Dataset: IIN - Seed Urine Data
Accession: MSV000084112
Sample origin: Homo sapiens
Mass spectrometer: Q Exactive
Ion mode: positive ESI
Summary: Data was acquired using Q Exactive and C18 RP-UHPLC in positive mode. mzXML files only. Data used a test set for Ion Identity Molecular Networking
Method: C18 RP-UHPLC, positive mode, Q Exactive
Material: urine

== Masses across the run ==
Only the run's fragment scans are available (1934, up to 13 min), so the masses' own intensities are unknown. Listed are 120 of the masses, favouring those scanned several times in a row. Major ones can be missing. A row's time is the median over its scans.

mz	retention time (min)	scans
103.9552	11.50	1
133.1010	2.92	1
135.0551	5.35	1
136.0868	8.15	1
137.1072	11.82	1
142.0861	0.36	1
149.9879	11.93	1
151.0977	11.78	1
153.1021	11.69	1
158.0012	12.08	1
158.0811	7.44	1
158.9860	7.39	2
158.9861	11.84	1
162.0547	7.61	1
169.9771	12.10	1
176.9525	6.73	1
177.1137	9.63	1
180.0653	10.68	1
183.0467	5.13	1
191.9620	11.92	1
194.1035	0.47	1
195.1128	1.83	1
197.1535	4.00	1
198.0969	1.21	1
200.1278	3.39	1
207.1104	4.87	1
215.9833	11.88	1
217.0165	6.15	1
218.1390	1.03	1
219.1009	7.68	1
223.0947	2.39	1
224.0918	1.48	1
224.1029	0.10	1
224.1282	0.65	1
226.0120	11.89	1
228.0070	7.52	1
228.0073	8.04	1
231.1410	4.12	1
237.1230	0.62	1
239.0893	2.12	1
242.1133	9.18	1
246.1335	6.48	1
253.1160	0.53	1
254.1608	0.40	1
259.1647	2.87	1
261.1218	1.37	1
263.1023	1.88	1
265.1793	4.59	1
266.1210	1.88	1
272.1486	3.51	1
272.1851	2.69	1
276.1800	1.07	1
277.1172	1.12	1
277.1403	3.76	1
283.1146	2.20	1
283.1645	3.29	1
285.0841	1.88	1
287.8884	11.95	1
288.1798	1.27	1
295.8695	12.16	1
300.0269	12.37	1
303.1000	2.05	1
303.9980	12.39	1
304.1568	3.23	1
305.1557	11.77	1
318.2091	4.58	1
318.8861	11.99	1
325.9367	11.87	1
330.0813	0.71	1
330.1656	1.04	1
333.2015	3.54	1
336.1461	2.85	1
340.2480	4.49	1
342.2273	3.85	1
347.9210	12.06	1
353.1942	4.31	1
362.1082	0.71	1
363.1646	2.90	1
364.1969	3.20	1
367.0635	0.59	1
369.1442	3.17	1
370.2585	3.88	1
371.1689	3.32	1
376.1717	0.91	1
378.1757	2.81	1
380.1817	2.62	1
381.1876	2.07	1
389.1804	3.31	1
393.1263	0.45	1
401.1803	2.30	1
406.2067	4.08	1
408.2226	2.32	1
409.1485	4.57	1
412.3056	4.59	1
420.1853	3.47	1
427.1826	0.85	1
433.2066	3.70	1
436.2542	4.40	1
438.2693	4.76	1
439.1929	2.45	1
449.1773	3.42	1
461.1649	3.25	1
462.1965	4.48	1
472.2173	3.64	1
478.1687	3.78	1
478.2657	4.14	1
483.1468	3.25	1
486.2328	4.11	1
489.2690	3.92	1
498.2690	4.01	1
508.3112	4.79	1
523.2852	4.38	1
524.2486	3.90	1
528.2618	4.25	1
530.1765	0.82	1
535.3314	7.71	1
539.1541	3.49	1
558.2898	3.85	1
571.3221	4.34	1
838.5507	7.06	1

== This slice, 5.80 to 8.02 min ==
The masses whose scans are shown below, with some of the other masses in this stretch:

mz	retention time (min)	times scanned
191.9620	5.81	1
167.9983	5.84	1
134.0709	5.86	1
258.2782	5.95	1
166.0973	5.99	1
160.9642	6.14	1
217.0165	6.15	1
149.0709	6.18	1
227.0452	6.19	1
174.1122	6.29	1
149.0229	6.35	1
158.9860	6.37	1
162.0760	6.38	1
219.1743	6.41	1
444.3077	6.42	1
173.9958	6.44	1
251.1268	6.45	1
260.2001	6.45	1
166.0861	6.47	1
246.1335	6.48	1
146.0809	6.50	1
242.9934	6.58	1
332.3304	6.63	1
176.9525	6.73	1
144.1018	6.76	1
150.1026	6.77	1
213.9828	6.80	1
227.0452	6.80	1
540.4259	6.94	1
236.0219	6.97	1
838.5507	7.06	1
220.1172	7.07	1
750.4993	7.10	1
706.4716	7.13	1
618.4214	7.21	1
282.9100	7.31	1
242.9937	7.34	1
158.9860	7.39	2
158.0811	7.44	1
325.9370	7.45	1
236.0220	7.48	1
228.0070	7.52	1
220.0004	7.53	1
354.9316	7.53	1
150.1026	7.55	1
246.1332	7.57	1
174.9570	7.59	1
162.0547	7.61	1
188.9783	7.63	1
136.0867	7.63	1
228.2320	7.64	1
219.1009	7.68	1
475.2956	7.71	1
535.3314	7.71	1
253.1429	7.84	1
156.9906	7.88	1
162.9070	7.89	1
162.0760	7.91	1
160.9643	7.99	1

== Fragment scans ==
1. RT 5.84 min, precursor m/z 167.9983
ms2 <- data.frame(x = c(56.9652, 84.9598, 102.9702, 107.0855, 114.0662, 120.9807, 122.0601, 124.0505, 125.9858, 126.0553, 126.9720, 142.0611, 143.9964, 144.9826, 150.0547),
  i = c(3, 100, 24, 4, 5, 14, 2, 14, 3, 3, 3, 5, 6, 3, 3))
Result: Likely inorganic or metal-containing ion. Estimated probability 0.80.

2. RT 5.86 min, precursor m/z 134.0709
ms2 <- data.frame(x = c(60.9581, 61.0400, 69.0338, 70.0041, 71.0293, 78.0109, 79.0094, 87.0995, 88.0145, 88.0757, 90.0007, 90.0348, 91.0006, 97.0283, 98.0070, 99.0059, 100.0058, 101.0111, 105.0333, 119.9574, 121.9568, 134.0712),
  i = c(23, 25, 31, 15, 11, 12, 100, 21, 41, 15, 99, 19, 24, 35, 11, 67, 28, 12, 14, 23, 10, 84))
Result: Ion formula probably C7H8N3+. This spectrum alone may not be enough to confirm it. Some main peaks are unassigned, so the spectrum may be mixed.

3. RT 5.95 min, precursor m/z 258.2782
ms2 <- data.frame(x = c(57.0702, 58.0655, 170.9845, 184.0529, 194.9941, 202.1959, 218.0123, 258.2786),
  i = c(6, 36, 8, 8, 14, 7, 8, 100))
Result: Ion formula probably C16H36NO+.

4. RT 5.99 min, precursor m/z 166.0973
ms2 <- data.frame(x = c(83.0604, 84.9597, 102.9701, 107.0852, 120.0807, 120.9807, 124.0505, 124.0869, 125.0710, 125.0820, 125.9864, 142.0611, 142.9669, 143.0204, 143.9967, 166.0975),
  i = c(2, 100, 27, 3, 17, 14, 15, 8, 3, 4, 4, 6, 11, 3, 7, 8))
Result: Ion formula probably C8H12N3O+. This scan alone may not settle the call. Some main peaks are unassigned, so the spectrum may be mixed.

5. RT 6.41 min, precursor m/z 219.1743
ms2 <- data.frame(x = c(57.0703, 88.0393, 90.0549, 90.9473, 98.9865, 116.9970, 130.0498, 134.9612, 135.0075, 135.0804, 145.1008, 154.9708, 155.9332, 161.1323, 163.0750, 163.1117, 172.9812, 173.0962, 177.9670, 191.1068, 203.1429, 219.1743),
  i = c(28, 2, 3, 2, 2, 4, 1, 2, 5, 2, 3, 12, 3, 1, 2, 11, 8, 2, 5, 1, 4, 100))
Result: Ion C15H23O+, likely [M+H]+ of C15H22O; structure open. Estimated probability 0.86.
Peak formulas, by exact mass:
- 219.1743: C15H23O+ precursor
- 203.1429: C14H19O+ (CH4 lost)
- 163.1117: C11H15O+ (C4H8 lost)
- 161.1323: C12H17+ (C3H6O lost)
- 145.1008: C11H13+ (C4H10O lost)
- 135.0804: C9H11O+ (C6H12 lost)
- 57.0703: C4H9+ (C11H14O lost)

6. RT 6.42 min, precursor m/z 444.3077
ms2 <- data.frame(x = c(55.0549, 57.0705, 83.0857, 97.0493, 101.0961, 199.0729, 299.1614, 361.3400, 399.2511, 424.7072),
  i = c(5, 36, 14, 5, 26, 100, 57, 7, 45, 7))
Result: Ion C20H47NO7P+, likely [M+NH4]+ of C20H43O7P; structure open. Estimated probability 0.87. Class: Organic phosphoric acids and derivatives.
Peak formulas, by exact mass:
- 399.2511: C18H40O7P+ (C2H7N lost)
- 299.1614: C12H28O6P+ (C8H19NO lost)
- 199.0729: C6H16O5P+
- 101.0961: C6H13O+
- 83.0857: C6H11+
- 57.0705: C4H9+
- 55.0549: C4H7+

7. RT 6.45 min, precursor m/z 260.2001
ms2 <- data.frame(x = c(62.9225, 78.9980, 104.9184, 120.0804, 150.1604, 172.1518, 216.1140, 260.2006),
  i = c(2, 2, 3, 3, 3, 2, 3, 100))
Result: Ion formula probably C17H26NO+. This scan alone may not settle the call.

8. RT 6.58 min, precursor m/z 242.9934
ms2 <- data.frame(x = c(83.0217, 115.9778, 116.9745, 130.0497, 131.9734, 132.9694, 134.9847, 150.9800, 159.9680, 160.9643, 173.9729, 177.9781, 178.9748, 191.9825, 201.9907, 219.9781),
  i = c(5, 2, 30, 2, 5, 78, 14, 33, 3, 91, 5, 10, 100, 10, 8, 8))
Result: Likely inorganic or metal-containing ion. Estimated probability 0.80.

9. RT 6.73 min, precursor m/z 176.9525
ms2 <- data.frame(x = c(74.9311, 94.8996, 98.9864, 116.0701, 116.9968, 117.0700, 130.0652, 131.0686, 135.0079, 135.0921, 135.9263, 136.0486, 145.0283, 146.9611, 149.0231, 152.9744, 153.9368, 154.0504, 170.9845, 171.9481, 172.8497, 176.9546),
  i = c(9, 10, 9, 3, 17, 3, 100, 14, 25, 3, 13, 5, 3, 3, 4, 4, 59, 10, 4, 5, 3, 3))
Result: Not annotated.

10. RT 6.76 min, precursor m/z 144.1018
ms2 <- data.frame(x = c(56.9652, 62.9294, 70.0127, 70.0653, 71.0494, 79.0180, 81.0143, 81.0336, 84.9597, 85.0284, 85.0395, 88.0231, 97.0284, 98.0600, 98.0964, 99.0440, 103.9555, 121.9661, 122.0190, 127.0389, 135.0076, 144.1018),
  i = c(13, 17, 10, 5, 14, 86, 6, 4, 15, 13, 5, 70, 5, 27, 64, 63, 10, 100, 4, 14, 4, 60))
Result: Ion formula C7H14NO2+; adduct and structure open. Estimated probability 0.95.
Peak formulas, by exact mass:
- 144.1018: C7H14NO2+ precursor
- 99.0440: C5H7O2+ (C2H7N lost)
- 98.0964: C6H12N+ (CH2O2 lost)
- 98.0600: C5H8NO+ (C2H6O lost)
- 85.0284: C4H5O2+ (C3H9N lost)
- 81.0336: C5H5O+
- 79.0180: C5H3O+
- 71.0494: C4H7O+ (C3H7NO lost)
- 70.0653: C4H8N+ (C3H6O2 lost)

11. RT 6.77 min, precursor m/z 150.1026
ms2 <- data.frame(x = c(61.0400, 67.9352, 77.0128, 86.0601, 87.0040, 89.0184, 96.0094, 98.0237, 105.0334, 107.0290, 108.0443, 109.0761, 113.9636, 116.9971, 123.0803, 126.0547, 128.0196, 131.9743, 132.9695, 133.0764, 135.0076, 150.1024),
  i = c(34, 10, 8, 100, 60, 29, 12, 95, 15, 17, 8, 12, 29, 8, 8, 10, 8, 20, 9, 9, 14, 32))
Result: Ion formula probably C8H12N3+. This spectrum alone may not be enough to confirm it. Some main peaks are unassigned, so the spectrum may be mixed.

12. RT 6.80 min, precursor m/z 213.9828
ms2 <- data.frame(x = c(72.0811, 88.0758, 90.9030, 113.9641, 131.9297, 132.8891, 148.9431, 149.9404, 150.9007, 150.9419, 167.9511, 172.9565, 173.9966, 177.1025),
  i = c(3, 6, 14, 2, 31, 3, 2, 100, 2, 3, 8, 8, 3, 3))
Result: Likely inorganic or metal-containing ion. Estimated probability 0.80.

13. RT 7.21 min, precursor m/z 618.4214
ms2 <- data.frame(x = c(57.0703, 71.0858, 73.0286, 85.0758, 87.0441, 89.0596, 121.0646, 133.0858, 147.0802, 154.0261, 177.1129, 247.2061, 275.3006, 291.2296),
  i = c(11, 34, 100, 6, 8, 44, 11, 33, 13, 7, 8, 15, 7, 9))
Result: Ion C32H60NO10+, likely [M+NH4]+ of C32H56O10; structure open. Estimated probability 0.85.
Ranked candidates for C32H56O10 [M+NH4]+:
- 0.16 CCCCCCCCCc1ccc(OCCOCCOCCOCCOCCOCCOCCOCCOC=O)cc1 (in silico)
- 0.12 CCCCCCCCCc1ccc(OCCOCCOCCOCCOCCOCCOCCOCCC(=O)O)cc1
- 0.05 CCCCCCCCCc1ccc(OCCOCCOCCOCCOCCOCCOCCOCC(=O)OC)cc1
- 0.67 none of these
Peak formulas, by exact mass:
- 247.2061: C17H27O+
- 177.1129: C8H17O4+
- 147.0802: C10H11O+
- 133.0858: C6H13O3+
- 121.0646: C8H9O+
- 89.0596: C4H9O2+
- 87.0441: C4H7O2+
- 73.0286: C3H5O2+
- 71.0858: C5H11+
- 57.0703: C4H9+

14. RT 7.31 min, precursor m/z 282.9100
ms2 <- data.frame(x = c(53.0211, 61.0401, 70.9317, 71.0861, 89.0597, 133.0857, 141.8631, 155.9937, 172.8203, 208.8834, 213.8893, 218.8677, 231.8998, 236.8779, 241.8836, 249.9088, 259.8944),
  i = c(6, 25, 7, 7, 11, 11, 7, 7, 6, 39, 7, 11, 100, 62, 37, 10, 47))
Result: Likely inorganic or metal-containing ion. Estimated probability 0.80.

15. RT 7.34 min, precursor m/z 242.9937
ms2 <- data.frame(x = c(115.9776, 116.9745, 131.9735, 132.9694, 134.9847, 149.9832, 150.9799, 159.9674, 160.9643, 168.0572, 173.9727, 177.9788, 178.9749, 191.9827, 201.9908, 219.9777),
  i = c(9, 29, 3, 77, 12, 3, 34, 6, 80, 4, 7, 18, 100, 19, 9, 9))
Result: Likely inorganic or metal-containing ion. Estimated probability 0.80.

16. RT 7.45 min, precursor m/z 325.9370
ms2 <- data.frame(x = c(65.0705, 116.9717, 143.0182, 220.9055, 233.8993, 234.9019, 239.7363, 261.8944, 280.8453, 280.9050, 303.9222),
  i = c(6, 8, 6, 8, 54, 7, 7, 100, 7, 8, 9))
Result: Likely inorganic or metal-containing ion. Estimated probability 0.80.

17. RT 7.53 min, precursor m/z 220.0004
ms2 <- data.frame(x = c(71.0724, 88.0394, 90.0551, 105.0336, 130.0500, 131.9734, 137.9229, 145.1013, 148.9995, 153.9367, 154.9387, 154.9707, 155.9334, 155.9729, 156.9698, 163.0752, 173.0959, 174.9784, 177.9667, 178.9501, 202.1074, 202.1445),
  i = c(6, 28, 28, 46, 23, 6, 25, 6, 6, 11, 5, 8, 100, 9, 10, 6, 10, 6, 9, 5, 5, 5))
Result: By mass alone: 88.0394 C3H6NO2+.

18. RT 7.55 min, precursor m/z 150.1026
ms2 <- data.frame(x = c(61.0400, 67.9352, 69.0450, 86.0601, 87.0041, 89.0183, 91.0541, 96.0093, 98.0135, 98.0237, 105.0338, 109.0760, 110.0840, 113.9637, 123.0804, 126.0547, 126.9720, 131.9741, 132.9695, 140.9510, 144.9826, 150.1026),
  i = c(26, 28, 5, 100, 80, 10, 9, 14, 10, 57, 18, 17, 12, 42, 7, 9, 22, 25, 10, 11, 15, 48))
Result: Ion formula probably C8H12N3+. This spectrum alone may not be enough to confirm it. Some main peaks are unassigned, so the spectrum may be mixed.

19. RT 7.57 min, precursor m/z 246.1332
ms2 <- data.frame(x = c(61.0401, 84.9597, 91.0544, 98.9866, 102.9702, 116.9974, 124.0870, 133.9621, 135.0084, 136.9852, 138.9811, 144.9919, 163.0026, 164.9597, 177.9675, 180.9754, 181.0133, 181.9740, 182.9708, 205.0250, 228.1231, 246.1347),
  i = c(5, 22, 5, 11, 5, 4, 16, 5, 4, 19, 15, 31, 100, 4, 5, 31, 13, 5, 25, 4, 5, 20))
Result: By mass alone: 124.0870 C6H10N3+, 91.0544 C7H7+.

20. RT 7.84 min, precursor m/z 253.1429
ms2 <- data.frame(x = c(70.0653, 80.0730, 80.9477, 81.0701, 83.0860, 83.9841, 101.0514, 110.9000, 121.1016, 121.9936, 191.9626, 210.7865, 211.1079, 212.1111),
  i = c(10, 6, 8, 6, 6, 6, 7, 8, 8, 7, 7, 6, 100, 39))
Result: By mass alone: 121.1016 C9H13+, 83.0860 C6H11+, 81.0701 C6H9+, 70.0653 C4H8N+.

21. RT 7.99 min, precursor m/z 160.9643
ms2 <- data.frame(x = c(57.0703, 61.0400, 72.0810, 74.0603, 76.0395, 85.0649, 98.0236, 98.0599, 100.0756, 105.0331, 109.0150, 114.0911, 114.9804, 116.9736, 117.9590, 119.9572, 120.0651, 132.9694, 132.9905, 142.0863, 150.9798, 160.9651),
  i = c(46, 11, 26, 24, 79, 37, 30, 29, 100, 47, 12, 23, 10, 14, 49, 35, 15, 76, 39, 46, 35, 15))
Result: Precursor loses CO to 132.9694, HNCO to 117.9590, CO2 to 116.9736.

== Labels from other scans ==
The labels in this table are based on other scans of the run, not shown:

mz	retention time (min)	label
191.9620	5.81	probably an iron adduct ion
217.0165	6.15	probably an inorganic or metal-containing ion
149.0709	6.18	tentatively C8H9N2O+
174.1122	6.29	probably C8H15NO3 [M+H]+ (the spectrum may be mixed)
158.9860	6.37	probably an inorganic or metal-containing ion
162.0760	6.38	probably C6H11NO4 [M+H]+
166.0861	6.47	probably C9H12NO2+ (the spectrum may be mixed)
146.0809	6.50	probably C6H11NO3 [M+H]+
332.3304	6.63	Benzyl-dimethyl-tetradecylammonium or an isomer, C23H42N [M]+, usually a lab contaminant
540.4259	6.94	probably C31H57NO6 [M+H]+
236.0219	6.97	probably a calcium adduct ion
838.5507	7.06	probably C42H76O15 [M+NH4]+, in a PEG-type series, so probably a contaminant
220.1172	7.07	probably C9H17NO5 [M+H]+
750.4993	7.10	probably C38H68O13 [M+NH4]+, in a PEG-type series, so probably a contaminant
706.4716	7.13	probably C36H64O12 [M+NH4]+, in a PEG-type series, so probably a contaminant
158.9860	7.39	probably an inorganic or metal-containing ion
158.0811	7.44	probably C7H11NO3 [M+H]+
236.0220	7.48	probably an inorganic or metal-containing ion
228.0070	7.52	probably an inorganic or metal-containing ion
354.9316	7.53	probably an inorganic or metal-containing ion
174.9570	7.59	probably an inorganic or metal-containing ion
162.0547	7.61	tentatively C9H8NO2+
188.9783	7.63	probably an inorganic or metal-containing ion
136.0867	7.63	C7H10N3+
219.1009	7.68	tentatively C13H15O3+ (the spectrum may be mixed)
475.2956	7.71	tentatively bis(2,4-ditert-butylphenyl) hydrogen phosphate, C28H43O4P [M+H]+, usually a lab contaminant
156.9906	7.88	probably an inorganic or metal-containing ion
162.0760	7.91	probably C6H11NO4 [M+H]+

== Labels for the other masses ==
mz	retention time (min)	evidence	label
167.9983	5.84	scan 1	probably an inorganic or metal-containing ion
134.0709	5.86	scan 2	tentatively C7H8N3+ (the spectrum may be mixed)
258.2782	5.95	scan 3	tentatively C16H36NO+
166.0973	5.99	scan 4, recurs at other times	tentatively C8H12N3O+ (the spectrum may be mixed) (perhaps background, or a peak's tail)
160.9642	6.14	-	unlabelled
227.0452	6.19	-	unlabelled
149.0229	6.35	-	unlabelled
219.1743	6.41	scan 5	probably C15H22O [M+H]+
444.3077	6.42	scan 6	probably C20H43O7P [M+NH4]+
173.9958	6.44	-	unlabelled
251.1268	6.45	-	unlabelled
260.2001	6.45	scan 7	tentatively C17H26NO+
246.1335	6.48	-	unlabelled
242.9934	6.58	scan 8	probably an inorganic or metal-containing ion
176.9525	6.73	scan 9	unlabelled
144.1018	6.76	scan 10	C7H14NO2+
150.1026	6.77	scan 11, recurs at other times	tentatively C8H12N3+ (the spectrum may be mixed) (perhaps background, or a peak's tail)
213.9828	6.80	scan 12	probably an inorganic or metal-containing ion
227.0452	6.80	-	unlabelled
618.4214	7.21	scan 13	probably C32H56O10 [M+NH4]+, in a PEG-type series, so probably a contaminant
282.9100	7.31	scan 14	probably an inorganic or metal-containing ion
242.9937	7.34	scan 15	probably an inorganic or metal-containing ion
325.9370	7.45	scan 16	probably an inorganic or metal-containing ion
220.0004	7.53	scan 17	unlabelled
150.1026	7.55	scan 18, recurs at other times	tentatively C8H12N3+ (the spectrum may be mixed) (perhaps background, or a peak's tail)
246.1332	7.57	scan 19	unlabelled
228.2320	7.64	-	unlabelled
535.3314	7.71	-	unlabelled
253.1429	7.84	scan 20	unlabelled
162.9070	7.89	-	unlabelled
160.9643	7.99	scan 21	unlabelled